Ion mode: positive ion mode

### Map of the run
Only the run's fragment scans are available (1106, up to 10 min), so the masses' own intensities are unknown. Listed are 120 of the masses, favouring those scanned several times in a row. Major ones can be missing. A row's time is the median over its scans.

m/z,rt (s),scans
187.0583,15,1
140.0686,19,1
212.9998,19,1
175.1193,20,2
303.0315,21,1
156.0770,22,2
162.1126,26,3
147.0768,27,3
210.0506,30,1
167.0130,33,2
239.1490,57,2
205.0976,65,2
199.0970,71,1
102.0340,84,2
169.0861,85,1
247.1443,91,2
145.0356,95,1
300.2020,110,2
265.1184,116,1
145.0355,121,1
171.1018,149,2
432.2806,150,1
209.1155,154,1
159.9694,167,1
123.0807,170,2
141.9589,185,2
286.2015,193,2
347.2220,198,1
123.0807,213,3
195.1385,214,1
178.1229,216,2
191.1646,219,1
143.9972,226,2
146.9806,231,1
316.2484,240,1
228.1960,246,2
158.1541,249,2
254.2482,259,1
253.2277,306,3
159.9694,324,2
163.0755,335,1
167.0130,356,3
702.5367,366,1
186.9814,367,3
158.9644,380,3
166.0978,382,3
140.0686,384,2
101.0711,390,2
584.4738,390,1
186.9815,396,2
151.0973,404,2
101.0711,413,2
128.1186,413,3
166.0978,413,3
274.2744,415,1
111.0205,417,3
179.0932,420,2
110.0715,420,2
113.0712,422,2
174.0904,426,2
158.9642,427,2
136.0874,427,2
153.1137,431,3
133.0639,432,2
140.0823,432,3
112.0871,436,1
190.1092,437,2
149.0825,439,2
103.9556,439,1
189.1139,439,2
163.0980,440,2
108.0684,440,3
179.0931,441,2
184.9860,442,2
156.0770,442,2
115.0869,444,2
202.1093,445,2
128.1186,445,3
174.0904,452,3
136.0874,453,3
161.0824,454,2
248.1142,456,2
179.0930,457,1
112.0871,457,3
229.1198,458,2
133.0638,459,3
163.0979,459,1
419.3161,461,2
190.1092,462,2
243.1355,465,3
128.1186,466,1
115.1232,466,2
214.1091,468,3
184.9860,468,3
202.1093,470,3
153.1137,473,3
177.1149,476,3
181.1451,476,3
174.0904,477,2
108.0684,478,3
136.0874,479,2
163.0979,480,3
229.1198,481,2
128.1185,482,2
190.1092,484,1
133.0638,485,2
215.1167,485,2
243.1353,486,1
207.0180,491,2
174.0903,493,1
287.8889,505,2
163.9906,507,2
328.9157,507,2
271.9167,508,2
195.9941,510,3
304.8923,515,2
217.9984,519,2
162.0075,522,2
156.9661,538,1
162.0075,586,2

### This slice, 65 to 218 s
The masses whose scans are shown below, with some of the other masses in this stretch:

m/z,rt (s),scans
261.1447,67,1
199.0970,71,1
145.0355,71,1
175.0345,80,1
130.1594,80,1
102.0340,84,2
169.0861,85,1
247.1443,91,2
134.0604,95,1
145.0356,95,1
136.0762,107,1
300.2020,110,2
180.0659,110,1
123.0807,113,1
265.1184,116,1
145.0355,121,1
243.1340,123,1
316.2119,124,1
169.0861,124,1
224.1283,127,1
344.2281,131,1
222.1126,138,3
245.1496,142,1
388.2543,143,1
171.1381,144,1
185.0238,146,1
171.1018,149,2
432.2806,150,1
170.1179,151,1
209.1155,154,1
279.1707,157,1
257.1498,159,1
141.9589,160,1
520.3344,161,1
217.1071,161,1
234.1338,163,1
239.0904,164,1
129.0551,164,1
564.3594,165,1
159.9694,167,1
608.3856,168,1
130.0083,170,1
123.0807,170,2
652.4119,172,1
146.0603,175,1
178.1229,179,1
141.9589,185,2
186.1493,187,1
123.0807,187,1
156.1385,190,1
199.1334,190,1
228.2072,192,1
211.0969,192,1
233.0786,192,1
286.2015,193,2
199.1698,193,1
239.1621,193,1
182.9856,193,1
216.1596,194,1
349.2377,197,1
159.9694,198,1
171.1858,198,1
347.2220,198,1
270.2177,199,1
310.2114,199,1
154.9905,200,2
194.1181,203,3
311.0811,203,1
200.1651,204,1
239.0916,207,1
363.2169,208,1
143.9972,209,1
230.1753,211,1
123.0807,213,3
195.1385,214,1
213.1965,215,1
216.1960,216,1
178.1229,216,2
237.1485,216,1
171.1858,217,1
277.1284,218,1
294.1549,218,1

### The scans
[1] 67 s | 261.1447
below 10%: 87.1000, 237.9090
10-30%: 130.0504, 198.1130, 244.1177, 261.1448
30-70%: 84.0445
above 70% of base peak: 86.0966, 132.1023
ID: Level 2: gamma-Glutamylleucine | C11H20N2O5 | [M+H]+ | CC(C)CC(NC(=O)CCC(N)C(=O)O)C(=O)O Regioisomers cannot be ruled out by MS2.
Assigned peaks: 261.1448 C11H21N2O5+ (precursor) | 244.1177 C11H18NO5+ (loss of NH3) | 198.1130 C10H16NO3+ (loss of CH5NO2) | 132.1023 C6H14NO2+ (loss of C5H7NO3) | 130.0504 C5H8NO3+ (loss of C6H13NO2) | 86.0966 C5H12N+ (loss of C6H9NO5) | 84.0445 C4H6NO+ (loss of C7H15NO4)

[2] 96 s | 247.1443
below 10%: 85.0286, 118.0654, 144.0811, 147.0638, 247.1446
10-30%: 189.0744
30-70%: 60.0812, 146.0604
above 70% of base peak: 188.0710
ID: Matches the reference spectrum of Hypaphorine. Formula C14H18N2O2, ion [M+H]+, structure C[N+](C)(C)C(Cc1c[nH]c2ccccc12)C(=O)[O-].
Assigned peaks: 247.1446 C14H19N2O2+ (precursor) | 188.0710 C11H10NO2+ (loss of C3H9N) | 146.0604 C9H8NO+ (loss of C5H11NO) | 144.0811 C10H10N+ (loss of C4H9NO2) | 118.0654 C8H8N+ (loss of C6H11NO2) | 60.0812 C3H10N+ protonated trimethylamine

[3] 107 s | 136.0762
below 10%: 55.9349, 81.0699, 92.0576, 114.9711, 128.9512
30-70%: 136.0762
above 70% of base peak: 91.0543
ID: The ion is C8H10NO+. Estimated probability 0.99. Likely class: Benzene and substituted derivatives.
Assigned peaks: 136.0762 C8H10NO+ (precursor) | 91.0543 C7H7+ (loss of CH3NO) | 81.0699 C6H9+ (loss of C2HNO)

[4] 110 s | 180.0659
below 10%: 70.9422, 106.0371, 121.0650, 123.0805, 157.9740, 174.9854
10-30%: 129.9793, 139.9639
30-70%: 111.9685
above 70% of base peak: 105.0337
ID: The ion is C9H10NO3+. Estimated probability 1.00. Likely class: Benzene and substituted derivatives.
Assigned peaks: 121.0650 C8H9O+ (loss of CHNO2) | 105.0337 C7H5O+ (loss of C2H5NO2)

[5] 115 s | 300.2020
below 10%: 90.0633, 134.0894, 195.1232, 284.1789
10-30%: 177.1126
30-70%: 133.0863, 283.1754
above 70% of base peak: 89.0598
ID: C12H26O7, seen as [M+NH4]+; assigned to Hexaethylene glycol, OCCOCCOCCOCCOCCOCCO. Estimated probability 0.93. Likely class: Organooxygen compounds.
Possible structures for C12H26O7 [M+NH4]+ (probability): Hexaethylene glycol, OCCOCCOCCOCCOCCOCCO: 93% | not listed: 7%
Assigned peaks: 283.1754 C12H27O7+ (loss of NH3) | 195.1232 C8H19O5+ (loss of C4H11NO2) | 133.0863 C6H13O3+ | 89.0598 C4H9O2+

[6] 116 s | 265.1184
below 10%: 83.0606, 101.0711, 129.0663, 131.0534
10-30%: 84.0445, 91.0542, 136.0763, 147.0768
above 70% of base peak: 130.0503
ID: [M+H]+, C13H16N2O4, NC(=O)CCC(NC(=O)Cc1ccccc1)C(=O)O, Phenylacetylglutamine [level 2]. Compound class: Organic acids and derivatives / Carboxylic acids and derivatives.
Assigned peaks: 147.0768 C5H11N2O3+ (loss of C8H6O) | 136.0763 C8H10NO+ (loss of C5H7NO3) | 130.0503 C5H8NO3+ (loss of C8H9NO) | 129.0663 C5H9N2O2+ (loss of C8H8O2) | 101.0711 C4H9N2O+ (loss of C9H8O3) | 91.0542 C7H7+ benzyl/tropylium | 84.0445 C4H6NO+ (loss of C9H11NO3) | 83.0606 C4H7N2+ (loss of C9H10O4)

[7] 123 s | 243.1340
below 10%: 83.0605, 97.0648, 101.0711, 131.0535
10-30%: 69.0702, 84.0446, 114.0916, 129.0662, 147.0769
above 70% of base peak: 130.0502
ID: C11H19N2O4+; most likely C11H18N2O4 as [M+H]+. No structure assigned. Estimated probability 0.74. Likely class: Carboxylic acids and derivatives.
Assigned peaks: 147.0769 C5H11N2O3+ (loss of C6H8O) | 130.0502 C5H8NO3+ (loss of C6H11NO) | 129.0662 C5H9N2O2+ (loss of C6H10O2) | 114.0916 C6H12NO+ (loss of C5H7NO3) | 101.0711 C4H9N2O+ (loss of C7H10O3) | 97.0648 C6H9O+ (loss of C5H10N2O3) | 84.0446 C4H6NO+ (loss of C7H13NO3) | 83.0605 C4H7N2+ (loss of C7H12O4) | 69.0702 C5H9+ (loss of C6H10N2O4)

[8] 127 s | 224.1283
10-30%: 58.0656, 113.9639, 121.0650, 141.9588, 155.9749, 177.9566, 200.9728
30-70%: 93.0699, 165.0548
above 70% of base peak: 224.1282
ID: The ion is C12H18NO3+. Estimated probability 1.00.
Assigned peaks: 224.1282 C12H18NO3+ (precursor) | 165.0548 C9H9O3+ (loss of C3H9N) | 121.0650 C8H9O+ (loss of C4H9NO2) | 93.0699 C7H9+ (loss of C5H9NO3) | 58.0656 C3H8N+ (loss of C9H10O3)

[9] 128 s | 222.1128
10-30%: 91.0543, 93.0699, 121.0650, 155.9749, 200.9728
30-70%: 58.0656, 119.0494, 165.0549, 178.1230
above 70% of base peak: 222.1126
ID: The ion is C12H16NO3+. Estimated probability 1.00.
Assigned peaks: 222.1126 C12H16NO3+ (precursor) | 178.1230 C11H16NO+ (loss of CO2) | 165.0549 C9H9O3+ (loss of C3H7N) | 121.0650 C8H9O+ (loss of C4H7NO2) | 119.0494 C8H7O+ (loss of C4H9NO2) | 93.0699 C7H9+ (loss of C5H7NO3) | 91.0543 C7H7+ (loss of C5H9NO3) | 58.0656 C3H8N+ (loss of C9H8O3)

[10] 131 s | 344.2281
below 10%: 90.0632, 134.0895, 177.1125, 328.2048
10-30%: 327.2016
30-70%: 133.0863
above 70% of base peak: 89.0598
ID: C14H30O8, seen as [M+NH4]+; assigned to heptaethylene glycol, OCCOCCOCCOCCOCCOCCOCCO. Estimated probability 0.96. Likely class: Organooxygen compounds.
Possible structures for C14H30O8 [M+NH4]+ (probability): heptaethylene glycol, OCCOCCOCCOCCOCCOCCOCCO: 96% | not listed: 4%
Assigned peaks: 327.2016 C14H31O8+ (loss of NH3) | 177.1125 C8H17O4+ | 133.0863 C6H13O3+ | 89.0598 C4H9O2+

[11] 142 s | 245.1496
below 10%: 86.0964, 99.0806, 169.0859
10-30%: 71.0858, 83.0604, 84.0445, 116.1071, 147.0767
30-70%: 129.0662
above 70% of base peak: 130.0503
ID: [M+H]+ of C11H20N2O4; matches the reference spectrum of CCCCCC(=O)NC(CCC(N)=O)C(=O)O.
Assigned peaks: 147.0767 C5H11N2O3+ (loss of C6H10O) | 130.0503 C5H8NO3+ (loss of C6H13NO) | 129.0662 C5H9N2O2+ (loss of C6H12O2) | 116.1071 C6H14NO+ (loss of C5H7NO3) | 99.0806 C6H11O+ (loss of C5H10N2O3) | 84.0445 C4H6NO+ (loss of C7H15NO3) | 83.0604 C4H7N2+ (loss of C7H14O4) | 71.0858 C5H11+ (loss of C6H10N2O4)

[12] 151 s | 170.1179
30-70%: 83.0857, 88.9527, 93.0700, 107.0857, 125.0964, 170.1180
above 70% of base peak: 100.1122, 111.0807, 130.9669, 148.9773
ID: The ion is C9H16NO2+. Estimated probability 1.00.
Assigned peaks: 170.1180 C9H16NO2+ (precursor) | 125.0964 C8H13O+ (loss of CH3NO) | 111.0807 C7H11O+ (loss of C2H5NO) | 107.0857 C8H11+ (loss of CH5NO2) | 100.1122 C6H14N+ (loss of C3H2O2) | 93.0700 C7H9+ (loss of C2H7NO2) | 83.0857 C6H11+ (loss of C3H5NO2)

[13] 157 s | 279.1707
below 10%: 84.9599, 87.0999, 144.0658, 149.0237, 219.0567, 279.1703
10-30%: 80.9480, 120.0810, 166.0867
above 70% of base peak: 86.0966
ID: C15H23N2O3+; most likely C15H22N2O3 as [M+H]+. No structure assigned. Estimated probability 0.98. Likely class: Carboxylic acids and derivatives.
Possible structures for C15H22N2O3 [M+H]+ (probability): H-Leu-Phe-OH, CC(C)CC(N)C(=O)NC(Cc1ccccc1)C(=O)O: 21% | H-Ile-Phe, CCC(C)C(N)C(=O)NC(Cc1ccccc1)C(=O)O: 12% | not listed: 67%
Assigned peaks: 279.1703 C15H23N2O3+ (precursor) | 166.0867 C9H12NO2+ (loss of C6H11NO) | 149.0237 C8H5O3+ (loss of C7H18N2) | 144.0658 C6H10NO3+ (loss of C9H13N) | 120.0810 C8H10N+ (loss of C7H13NO3) | 86.0966 C5H12N+ (loss of C10H11NO3)

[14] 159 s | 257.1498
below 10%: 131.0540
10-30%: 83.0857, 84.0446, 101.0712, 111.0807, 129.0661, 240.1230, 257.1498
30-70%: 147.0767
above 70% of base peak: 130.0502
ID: C12H21N2O4+; most likely C12H20N2O4 as [M+H]+. No structure assigned. Estimated probability 0.74.
Possible structures for C12H20N2O4 [M+H]+ (probability): N(2)-[(2E)-3-methylhex-2-enoyl]-glutamine, CCCC(C)=CC(=O)NC(CCC(N)=O)C(=O)O: 17% | 5-amino-2-(hept-2-enoylamino)-5-oxopentanoic acid, CCCCC=CC(=O)NC(CCC(N)=O)C(=O)O (in silico): 6% | not listed: 77%
Assigned peaks: 257.1498 C12H21N2O4+ (precursor) | 240.1230 C12H18NO4+ (loss of NH3) | 147.0767 C5H11N2O3+ (loss of C7H10O) | 130.0502 C5H8NO3+ (loss of C7H13NO) | 129.0661 C5H9N2O2+ (loss of C7H12O2) | 111.0807 C7H11O+ (loss of C5H10N2O3) | 101.0712 C4H9N2O+ (loss of C8H12O3) | 84.0446 C4H6NO+ (loss of C8H15NO3) | 83.0857 C6H11+ (loss of C6H10N2O4)

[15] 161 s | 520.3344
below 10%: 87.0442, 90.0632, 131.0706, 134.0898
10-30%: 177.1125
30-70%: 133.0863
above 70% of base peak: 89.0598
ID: undecaethylene glycol, C22H46O12, [M+NH4]+, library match (level 2). SMILES OCCOCCOCCOCCOCCOCCOCCOCCOCCOCCOCCO.
Assigned peaks: 177.1125 C8H17O4+ | 133.0863 C6H13O3+ | 131.0706 C6H11O3+ | 89.0598 C4H9O2+ | 87.0442 C4H7O2+

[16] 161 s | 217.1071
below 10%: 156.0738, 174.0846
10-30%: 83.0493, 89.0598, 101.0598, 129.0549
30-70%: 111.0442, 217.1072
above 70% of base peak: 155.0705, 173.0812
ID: The ion is C10H17O5+. Estimated probability 0.99.
Assigned peaks: 217.1072 C10H17O5+ (precursor) | 173.0812 C8H13O4+ (loss of C2H4O) | 155.0705 C8H11O3+ (loss of C2H6O2) | 129.0549 C6H9O3+ (loss of C4H8O2) | 111.0442 C6H7O2+ (loss of C4H10O3) | 101.0598 C5H9O2+ (loss of C5H8O3) | 89.0598 C4H9O2+ (loss of C6H8O3) | 83.0493 C5H7O+ (loss of C5H10O4)

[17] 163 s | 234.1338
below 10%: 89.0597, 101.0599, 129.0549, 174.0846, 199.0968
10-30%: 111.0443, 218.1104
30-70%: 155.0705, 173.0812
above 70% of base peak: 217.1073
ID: The ion is C10H20NO5+. Estimated probability 1.00.
Assigned peaks: 217.1073 C10H17O5+ (loss of NH3) | 199.0968 C10H15O4+ (loss of H2O + NH3) | 173.0812 C8H13O4+ (loss of C2H7NO) | 155.0705 C8H11O3+ | 129.0549 C6H9O3+ (loss of C4H11NO2) | 111.0443 C6H7O2+ | 89.0597 C4H9O2+ (loss of C6H11NO3)

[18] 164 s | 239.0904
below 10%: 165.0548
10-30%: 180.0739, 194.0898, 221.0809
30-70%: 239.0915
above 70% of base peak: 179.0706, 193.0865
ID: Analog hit: 3-hydroxy-4,6-nonadienoic acid | CCC=CC=CC(O)CC(=O)O | [M+H-H2O]+ | delta +86.0004 | +C3H2O3. Ion formula C12H15O5+. The formula is firmer than the structure.
Assigned peaks: 239.0915 C12H15O5+ (precursor) | 221.0809 C12H13O4+ (loss of H2O) | 193.0865 C11H13O3+ (loss of CH2O2) | 179.0706 C10H11O3+ (loss of C2H4O2) | 165.0548 C9H9O3+ (loss of C3H6O2)

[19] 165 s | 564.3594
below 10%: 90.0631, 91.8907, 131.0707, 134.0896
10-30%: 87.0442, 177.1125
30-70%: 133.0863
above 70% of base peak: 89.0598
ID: Tentative: dodecaethylene glycol (C24H50O13, [M+NH4]+), C(COCCOCCOCCOCCOCCO)OCCOCCOCCOCCOCCOCCO, or a close isomer. Class: Organic oxygen compounds / Organooxygen compounds.
Assigned peaks: 177.1125 C8H17O4+ | 133.0863 C6H13O3+ | 131.0707 C6H11O3+ | 89.0598 C4H9O2+ | 87.0442 C4H7O2+

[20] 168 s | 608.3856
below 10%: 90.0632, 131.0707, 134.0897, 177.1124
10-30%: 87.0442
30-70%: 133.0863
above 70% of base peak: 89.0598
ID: [M+NH4]+ of C26H54O14. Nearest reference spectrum HO-PEG13-OH, OCCOCCOCCOCCOCCOCCOCCOCCOCCOCCOCCOCCOCCO; the fit is partial, so an isomer is as likely.
Assigned peaks: 177.1124 C8H17O4+ | 133.0863 C6H13O3+ | 89.0598 C4H9O2+ | 87.0442 C4H7O2+

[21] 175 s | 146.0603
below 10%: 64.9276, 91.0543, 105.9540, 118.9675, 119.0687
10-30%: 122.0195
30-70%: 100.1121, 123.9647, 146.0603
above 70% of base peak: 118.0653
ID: The ion is C9H8NO+. Estimated probability 1.00. Likely class: Indoles and derivatives.
Assigned peaks: 146.0603 C9H8NO+ (precursor) | 118.0653 C8H8N+ (loss of CO) | 91.0543 C7H7+ (loss of C2HNO)

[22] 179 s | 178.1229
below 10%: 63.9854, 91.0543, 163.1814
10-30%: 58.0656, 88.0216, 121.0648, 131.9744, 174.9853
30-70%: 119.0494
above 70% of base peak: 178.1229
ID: The ion is C11H16NO+. Estimated probability 0.99.
Possible structures for C11H16NO [M]+ (probability): (2-formylphenyl)methyl-trimethylazanium, C[N+](C)(C)Cc1ccccc1C=O: 19% | [(E)-2-(4-hydroxyphenyl)ethenyl]-trimethylazanium, C[N+](C)(C)C=Cc1ccc(O)cc1: 9% | (3-formylphenyl)methyl-trimethylazanium, C[N+](C)(C)Cc1cccc(C=O)c1: 5% | trimethyl(phenacyl)azanium, C[N+](C)(C)CC(=O)c1ccccc1: 4% | not listed: 63%
Assigned peaks: 178.1229 C11H16NO+ (precursor) | 121.0648 C8H9O+ (loss of C3H7N) | 119.0494 C8H7O+ (loss of C3H9N) | 91.0543 C7H7+ (loss of C4H9NO) | 58.0656 C3H8N+ (loss of C8H8O)

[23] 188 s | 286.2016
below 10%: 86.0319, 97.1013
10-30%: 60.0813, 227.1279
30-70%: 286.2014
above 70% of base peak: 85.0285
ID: The ion is C15H28NO4+. Estimated probability 1.00. Likely class: Fatty Acyls.
Assigned peaks: 286.2014 C15H28NO4+ (precursor) | 227.1279 C12H19O4+ (loss of C3H9N) | 97.1013 C7H13+ (loss of C8H15NO4) | 85.0285 C4H5O2+ | 60.0813 C3H10N+

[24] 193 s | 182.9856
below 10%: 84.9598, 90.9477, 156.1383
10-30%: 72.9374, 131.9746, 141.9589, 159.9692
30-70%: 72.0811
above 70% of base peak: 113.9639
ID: Reads as iron adduct ion (FeC5H7N2O2+). Estimated probability 0.82.

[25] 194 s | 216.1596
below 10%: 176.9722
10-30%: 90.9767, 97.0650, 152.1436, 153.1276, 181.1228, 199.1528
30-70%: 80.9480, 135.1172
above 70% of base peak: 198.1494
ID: C11H22NO3+; most likely C11H21NO3 as [M+H]+. No structure assigned. Estimated probability 0.85.
Possible structures for C11H21NO3 [M+H]+ (probability): 11-amino-11-oxoundecanoic acid, NC(=O)CCCCCCCCCC(=O)O (in silico): 17% | not listed: 83%
Assigned peaks: 198.1494 C11H20NO2+ (loss of H2O) | 181.1228 C11H17O2+ (loss of H2O + NH3) | 153.1276 C10H17O+ (loss of CH5NO2) | 152.1436 C10H18N+ (loss of CH2O2 + H2O) | 135.1172 C10H15+ | 97.0650 C6H9O+ (loss of C5H13NO2)

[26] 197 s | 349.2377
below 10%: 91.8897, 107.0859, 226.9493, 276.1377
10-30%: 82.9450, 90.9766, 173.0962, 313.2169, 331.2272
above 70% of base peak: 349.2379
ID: The ion is C21H33O4+.

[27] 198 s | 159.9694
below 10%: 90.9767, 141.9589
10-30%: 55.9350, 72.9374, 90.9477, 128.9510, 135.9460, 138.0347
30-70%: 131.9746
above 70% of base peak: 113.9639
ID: Likely inorganic or metal-containing ion. Estimated probability 0.80.

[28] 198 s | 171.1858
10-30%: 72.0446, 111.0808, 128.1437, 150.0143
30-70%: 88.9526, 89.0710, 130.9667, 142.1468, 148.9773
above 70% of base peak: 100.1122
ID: C10H23N2+; most likely C10H22N2 as [M+H]+. No structure assigned. Some main peaks are unassigned, so the spectrum may be mixed.

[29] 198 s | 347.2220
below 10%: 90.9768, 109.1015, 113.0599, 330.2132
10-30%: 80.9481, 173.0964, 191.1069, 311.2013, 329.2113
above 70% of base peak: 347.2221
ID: The ion is C21H31O4+. Estimated probability 0.99.
Possible structures (probability): Tetrahydrocortisone, CC12CCC(O)CC1CCC1C2C(=O)CC2(C)C1CCC2(O)C(=O)CO as [M+H-H2O]+: 23% | Cannabitriol, CCCCCc1cc(O)c2c(c1)OC(C)(C)C1=C2C(O)C(C)(O)CC1 as [M+H]+: 18% | CCCCCc1cc(O)c2c(c1)OC(C)(C)C1C(O)CC(C)=CC21O as [M+H]+: 7% | CCCCCc1cc(O)c2c(c1)OC(C)(C)C1=C2CC(C)(O)C(O)C1 as [M+H]+: 6% | Lineolon, CC(=O)C1CCC2(O)C3(O)CC=C4CC(O)CCC4(C)C3CC(O)C12C as [M+H-H2O]+: 6% | not listed: 40%
Assigned peaks: 347.2221 C21H31O4+ (precursor) | 329.2113 C21H29O3+ (loss of H2O) | 311.2013 C21H27O2+ (loss of 2 H2O) | 191.1069 C12H15O2+ (loss of C9H16O2) | 173.0964 C12H13O+ (loss of C9H18O3) | 113.0599 C6H9O2+ | 109.1015 C8H13+

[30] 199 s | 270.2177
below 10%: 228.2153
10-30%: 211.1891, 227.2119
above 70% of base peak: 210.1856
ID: C14H28N3O2+; most likely C14H27N3O2 as [M+H]+. No structure assigned. Estimated probability 0.90.
Assigned peaks: 227.2119 C13H27N2O+ (loss of HNCO) | 210.1856 C13H24NO+ (loss of CH4N2O)

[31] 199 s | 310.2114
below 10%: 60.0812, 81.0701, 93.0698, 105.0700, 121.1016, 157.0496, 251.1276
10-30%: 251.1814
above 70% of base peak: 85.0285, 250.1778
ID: Low-mass fragments fit 121.1016 C9H13+, 85.0285 C4H5O2+. Commonly read as 85.0285 (the acylcarnitine marker), though other structures fit.

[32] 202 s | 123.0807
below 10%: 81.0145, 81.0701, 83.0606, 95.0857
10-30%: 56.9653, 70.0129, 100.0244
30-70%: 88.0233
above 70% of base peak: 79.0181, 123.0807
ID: C8H11O+; most likely C8H10O as [M+H]+. No structure assigned.

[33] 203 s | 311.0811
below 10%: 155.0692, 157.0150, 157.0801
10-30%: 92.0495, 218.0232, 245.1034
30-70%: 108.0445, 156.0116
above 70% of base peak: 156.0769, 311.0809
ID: [M+H]+ of Sulfadimethoxine (C12H14N4O4S); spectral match. COc1cc(NS(=O)(=O)c2ccc(N)cc2)nc(OC)n1 The isomer Sulfadoxine (COc1ncnc(NS(=O)(=O)c2ccc(N)cc2)c1OC) fits about as well.
Assigned peaks: 311.0809 C12H15N4O4S+ (precursor) | 245.1034 C12H13N4O2+ (loss of H2O2S) | 218.0232 C6H8N3O4S+ (loss of C6H7N) | 156.0769 C6H10N3O2+ (loss of C6H5NO2S) | 156.0116 C6H6NO2S+ (loss of C6H9N3O2) | 108.0445 C6H6NO+ | 92.0495 C6H6N+

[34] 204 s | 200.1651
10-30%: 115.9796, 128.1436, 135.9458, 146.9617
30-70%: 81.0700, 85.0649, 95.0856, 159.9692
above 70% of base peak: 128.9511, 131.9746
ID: The ion is C11H22NO2+. This scan alone may not settle the call. Some main peaks are unassigned, so the spectrum may be mixed.

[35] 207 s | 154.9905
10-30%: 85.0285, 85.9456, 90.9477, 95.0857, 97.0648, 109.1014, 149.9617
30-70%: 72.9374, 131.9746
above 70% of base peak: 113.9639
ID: Likely inorganic or metal-containing ion. Estimated probability 0.80.

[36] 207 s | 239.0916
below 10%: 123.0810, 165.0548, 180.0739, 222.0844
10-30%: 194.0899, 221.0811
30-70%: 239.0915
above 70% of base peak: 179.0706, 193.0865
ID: C12H15O5+; most likely C12H14O5 as [M+H]+. No structure assigned. Estimated probability 0.78.
Possible structures for C12H14O5 [M+H]+ (probability): 3-carboxy-4-methyl-5-propylene-2-furanpropanoic acid, CC=Cc1oc(CCC(=O)O)c(C(=O)O)c1C: 24% | 3,4-dimethyl-5-carboxyethyl-2-furanacrylic acid, Cc1c(C=CC(=O)O)oc(CCC(=O)O)c1C: 5% | not listed: 71%
Assigned peaks: 239.0915 C12H15O5+ (precursor) | 221.0811 C12H13O4+ (loss of H2O) | 193.0865 C11H13O3+ (loss of CH2O2) | 179.0706 C10H11O3+ (loss of C2H4O2) | 165.0548 C9H9O3+ (loss of C3H6O2) | 123.0810 C8H11O+ (loss of C4H4O4)

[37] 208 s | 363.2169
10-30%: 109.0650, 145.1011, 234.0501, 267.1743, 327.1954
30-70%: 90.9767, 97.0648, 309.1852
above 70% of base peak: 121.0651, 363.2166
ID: Tentatively Hydrocortisone, CC12CCC(=O)C=C1CCC1C2C(O)CC2(C)C1CCC2(O)C(=O)CO (C21H30O5, [M+H]+). Estimated probability 0.59. Likely class: Steroids and steroid derivatives.
Possible structures for C21H30O5 [M+H]+ (probability): Hydrocortisone, CC12CCC(=O)C=C1CCC1C2C(O)CC2(C)C1CCC2(O)C(=O)CO: 59% | CC12CCC(=O)C=C1CCC1(O)C2CCC2(C)C1CCC2(O)C(=O)CO: 5% | 18-hydroxycorticosterone, CC12CCC(=O)C=C1CCC1C2C(O)CC2(CO)C(C(=O)CO)CCC12: 5% | CC12CCC(=O)C=C1CCC1C2C(O)CC2(C)C1CCC21OC1(O)CO: 3% | CC12CCC(=O)C=C1CCC1C3CCC(O)(C(=O)CO)C3(C)CCC12O: 3% | not listed: 25%
Assigned peaks: 363.2166 C21H31O5+ (precursor) | 327.1954 C21H27O3+ (loss of 2 H2O) | 309.1852 C21H25O2+ (loss of 3 H2O) | 267.1743 C19H23O+ | 145.1011 C11H13+ | 121.0651 C8H9O+ | 109.0650 C7H9O+ | 97.0648 C6H9O+

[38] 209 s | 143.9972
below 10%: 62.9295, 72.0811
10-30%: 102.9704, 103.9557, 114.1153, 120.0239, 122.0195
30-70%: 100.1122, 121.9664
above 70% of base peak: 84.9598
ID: No annotation.

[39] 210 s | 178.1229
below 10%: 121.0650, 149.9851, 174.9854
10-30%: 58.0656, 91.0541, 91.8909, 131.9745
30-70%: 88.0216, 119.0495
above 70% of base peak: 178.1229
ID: The ion is C11H16NO+. This scan alone may not settle the call.

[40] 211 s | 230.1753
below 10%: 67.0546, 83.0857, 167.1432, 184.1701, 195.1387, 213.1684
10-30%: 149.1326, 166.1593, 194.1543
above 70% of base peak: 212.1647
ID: C12H24NO3+; most likely C12H23NO3 as [M+H]+. No structure assigned. Estimated probability 0.96. Likely class: Fatty Acyls.
Possible structures for C12H23NO3 [M+H]+ (probability): 12-amino-12-oxododecanoic acid, NC(=O)CCCCCCCCCCC(=O)O (in silico): 21% | not listed: 79%
Assigned peaks: 212.1647 C12H22NO2+ (loss of H2O) | 195.1387 C12H19O2+ (loss of H2O + NH3) | 194.1543 C12H20NO+ (loss of 2 H2O) | 184.1701 C11H22NO+ (loss of CH2O2) | 167.1432 C11H19O+ (loss of CH5NO2) | 166.1593 C11H20N+ (loss of CH2O2 + H2O) | 149.1326 C11H17+ | 83.0857 C6H11+ (loss of C6H13NO3) | 67.0546 C5H7+ (loss of C7H17NO3)

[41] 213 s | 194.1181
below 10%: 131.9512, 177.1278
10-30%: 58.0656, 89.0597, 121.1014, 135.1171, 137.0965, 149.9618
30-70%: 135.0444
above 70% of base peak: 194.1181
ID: C11H16NO2+; most likely C11H15NO2 as [M+H]+. No structure assigned. Estimated probability 0.82.
Assigned peaks: 194.1181 C11H16NO2+ (precursor) | 137.0965 C9H13O+ (loss of C2H3NO) | 135.1171 C10H15+ (loss of CHNO2) | 135.0444 C8H7O2+ (loss of C3H9N) | 121.1014 C9H13+ (loss of C2H3NO2) | 58.0656 C3H8N+ (loss of C8H8O2)

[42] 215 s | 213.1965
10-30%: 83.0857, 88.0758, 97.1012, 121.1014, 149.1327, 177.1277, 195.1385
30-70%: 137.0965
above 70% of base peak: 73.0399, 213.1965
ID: C12H25N2O+; most likely C12H24N2O as [M+H]+. No structure assigned. Estimated probability 0.84.
Assigned peaks: 213.1965 C12H25N2O+ (precursor) | 149.1327 C11H17+ | 121.1014 C9H13+ | 97.1012 C7H13+ (loss of C5H12N2O) | 88.0758 C4H10NO+ (loss of C8H15N) | 83.0857 C6H11+ (loss of C6H14N2O) | 73.0399 C2H5N2O+ (loss of C10H20)

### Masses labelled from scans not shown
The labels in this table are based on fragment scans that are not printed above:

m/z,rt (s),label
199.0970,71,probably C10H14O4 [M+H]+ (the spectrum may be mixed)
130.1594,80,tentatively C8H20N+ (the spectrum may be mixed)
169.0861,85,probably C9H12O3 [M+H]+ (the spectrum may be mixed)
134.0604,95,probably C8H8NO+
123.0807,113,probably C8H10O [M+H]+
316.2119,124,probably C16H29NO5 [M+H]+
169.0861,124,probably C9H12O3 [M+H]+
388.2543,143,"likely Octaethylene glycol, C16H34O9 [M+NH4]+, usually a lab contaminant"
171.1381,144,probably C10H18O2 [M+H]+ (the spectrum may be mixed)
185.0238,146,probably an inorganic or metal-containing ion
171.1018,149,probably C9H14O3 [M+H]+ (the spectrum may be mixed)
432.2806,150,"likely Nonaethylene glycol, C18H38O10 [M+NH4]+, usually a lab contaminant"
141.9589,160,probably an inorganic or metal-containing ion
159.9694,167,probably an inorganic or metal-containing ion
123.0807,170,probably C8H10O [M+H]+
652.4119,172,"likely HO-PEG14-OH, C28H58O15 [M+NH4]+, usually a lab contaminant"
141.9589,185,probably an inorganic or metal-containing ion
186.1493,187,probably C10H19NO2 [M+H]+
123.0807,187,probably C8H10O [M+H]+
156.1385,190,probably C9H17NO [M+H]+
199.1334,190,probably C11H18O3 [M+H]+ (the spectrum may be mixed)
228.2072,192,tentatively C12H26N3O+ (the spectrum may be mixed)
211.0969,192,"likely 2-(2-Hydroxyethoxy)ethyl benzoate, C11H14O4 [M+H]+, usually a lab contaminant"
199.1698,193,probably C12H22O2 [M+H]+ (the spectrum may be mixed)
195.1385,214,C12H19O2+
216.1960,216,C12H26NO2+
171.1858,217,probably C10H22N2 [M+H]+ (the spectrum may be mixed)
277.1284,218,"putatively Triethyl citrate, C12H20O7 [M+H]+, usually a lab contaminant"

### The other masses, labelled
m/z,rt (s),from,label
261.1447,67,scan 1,"putatively gamma-Glutamylleucine or an isomer, C11H20N2O5 [M+H]+"
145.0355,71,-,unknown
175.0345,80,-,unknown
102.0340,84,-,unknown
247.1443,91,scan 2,"putatively Hypaphorine, C14H18N2O2 [M+H]+"
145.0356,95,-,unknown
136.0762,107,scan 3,C8H10NO+
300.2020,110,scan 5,"Hexaethylene glycol, C12H26O7 [M+NH4]+, usually a lab contaminant"
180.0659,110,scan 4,C9H10NO3+
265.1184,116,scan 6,"putatively Phenylacetylglutamine, C13H16N2O4 [M+H]+"
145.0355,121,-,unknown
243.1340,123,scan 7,probably C11H18N2O4 [M+H]+
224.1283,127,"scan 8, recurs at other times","C12H18NO3+ (perhaps background, or a peak's tail)"
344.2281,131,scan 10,"heptaethylene glycol, C14H30O8 [M+NH4]+, usually a lab contaminant"
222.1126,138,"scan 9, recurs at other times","C12H16NO3+ (perhaps background, or a peak's tail)"
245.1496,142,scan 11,"putatively CCCCCC(=O)NC(CCC(N)=O)C(=O)O, C11H20N2O4 [M+H]+"
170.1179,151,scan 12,C9H16NO2+
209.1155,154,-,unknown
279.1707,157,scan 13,probably C15H22N2O3 [M+H]+
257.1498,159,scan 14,probably C12H20N2O4 [M+H]+
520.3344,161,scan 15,"putatively undecaethylene glycol, C22H46O12 [M+NH4]+, usually a lab contaminant"
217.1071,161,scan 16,C10H17O5+
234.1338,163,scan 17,C10H20NO5+
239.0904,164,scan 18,C12H15O5+
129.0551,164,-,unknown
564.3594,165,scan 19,"tentatively dodecaethylene glycol or an isomer, C24H50O13 [M+NH4]+, usually a lab contaminant"
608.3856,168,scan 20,"tentatively HO-PEG13-OH or an isomer, C26H54O14 [M+NH4]+, usually a lab contaminant"
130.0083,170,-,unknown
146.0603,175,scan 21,C9H8NO+
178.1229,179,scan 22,C11H16NO+
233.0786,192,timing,"probably [M+Na]+ of the molecule that gives 211.0969 (likely 2-(2-Hydroxyethoxy)ethyl benzoate), usually a lab contaminant"
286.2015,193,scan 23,C15H28NO4+
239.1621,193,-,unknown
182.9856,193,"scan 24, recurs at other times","probably an iron adduct ion (perhaps background, or a peak's tail)"
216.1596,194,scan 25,probably C11H21NO3 [M+H]+
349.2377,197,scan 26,probably C21H33O4+
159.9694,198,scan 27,probably an inorganic or metal-containing ion
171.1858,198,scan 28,probably C10H22N2 [M+H]+ (the spectrum may be mixed)
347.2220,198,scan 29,C21H31O4+
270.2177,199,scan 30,probably C14H27N3O2 [M+H]+
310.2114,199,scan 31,unknown
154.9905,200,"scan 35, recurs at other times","probably an inorganic or metal-containing ion (perhaps background, or a peak's tail)"
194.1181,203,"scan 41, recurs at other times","probably C11H15NO2 [M+H]+ (perhaps background, or a peak's tail)"
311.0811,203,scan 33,"putatively Sulfadimethoxine or an isomer, C12H14N4O4S [M+H]+, often an added standard"
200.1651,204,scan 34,probably C11H22NO2+ (the spectrum may be mixed)
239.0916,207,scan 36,probably C12H14O5 [M+H]+
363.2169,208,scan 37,"tentatively Hydrocortisone, C21H30O5 [M+H]+"
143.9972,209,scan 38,unknown
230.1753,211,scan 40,probably C12H23NO3 [M+H]+
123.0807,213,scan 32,probably C8H10O [M+H]+
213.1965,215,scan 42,probably C12H24N2O [M+H]+
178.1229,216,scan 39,probably C11H16NO+
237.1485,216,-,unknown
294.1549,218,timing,"probably [M+NH4]+ of the molecule that gives 277.1284 (putatively Triethyl citrate), usually a lab contaminant"

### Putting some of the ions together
- At 192 s, 2 masses probably come from one molecule, likely 2-(2-Hydroxyethoxy)ethyl benzoate (C11H14O4), usually a lab contaminant: 211.0969 [M+H]+ and 233.0786 [M+Na]+.
- At 218 s, 2 masses probably come from one molecule, putatively Triethyl citrate (C12H20O7), usually a lab contaminant: 277.1284 [M+H]+ and 294.1549 [M+NH4]+.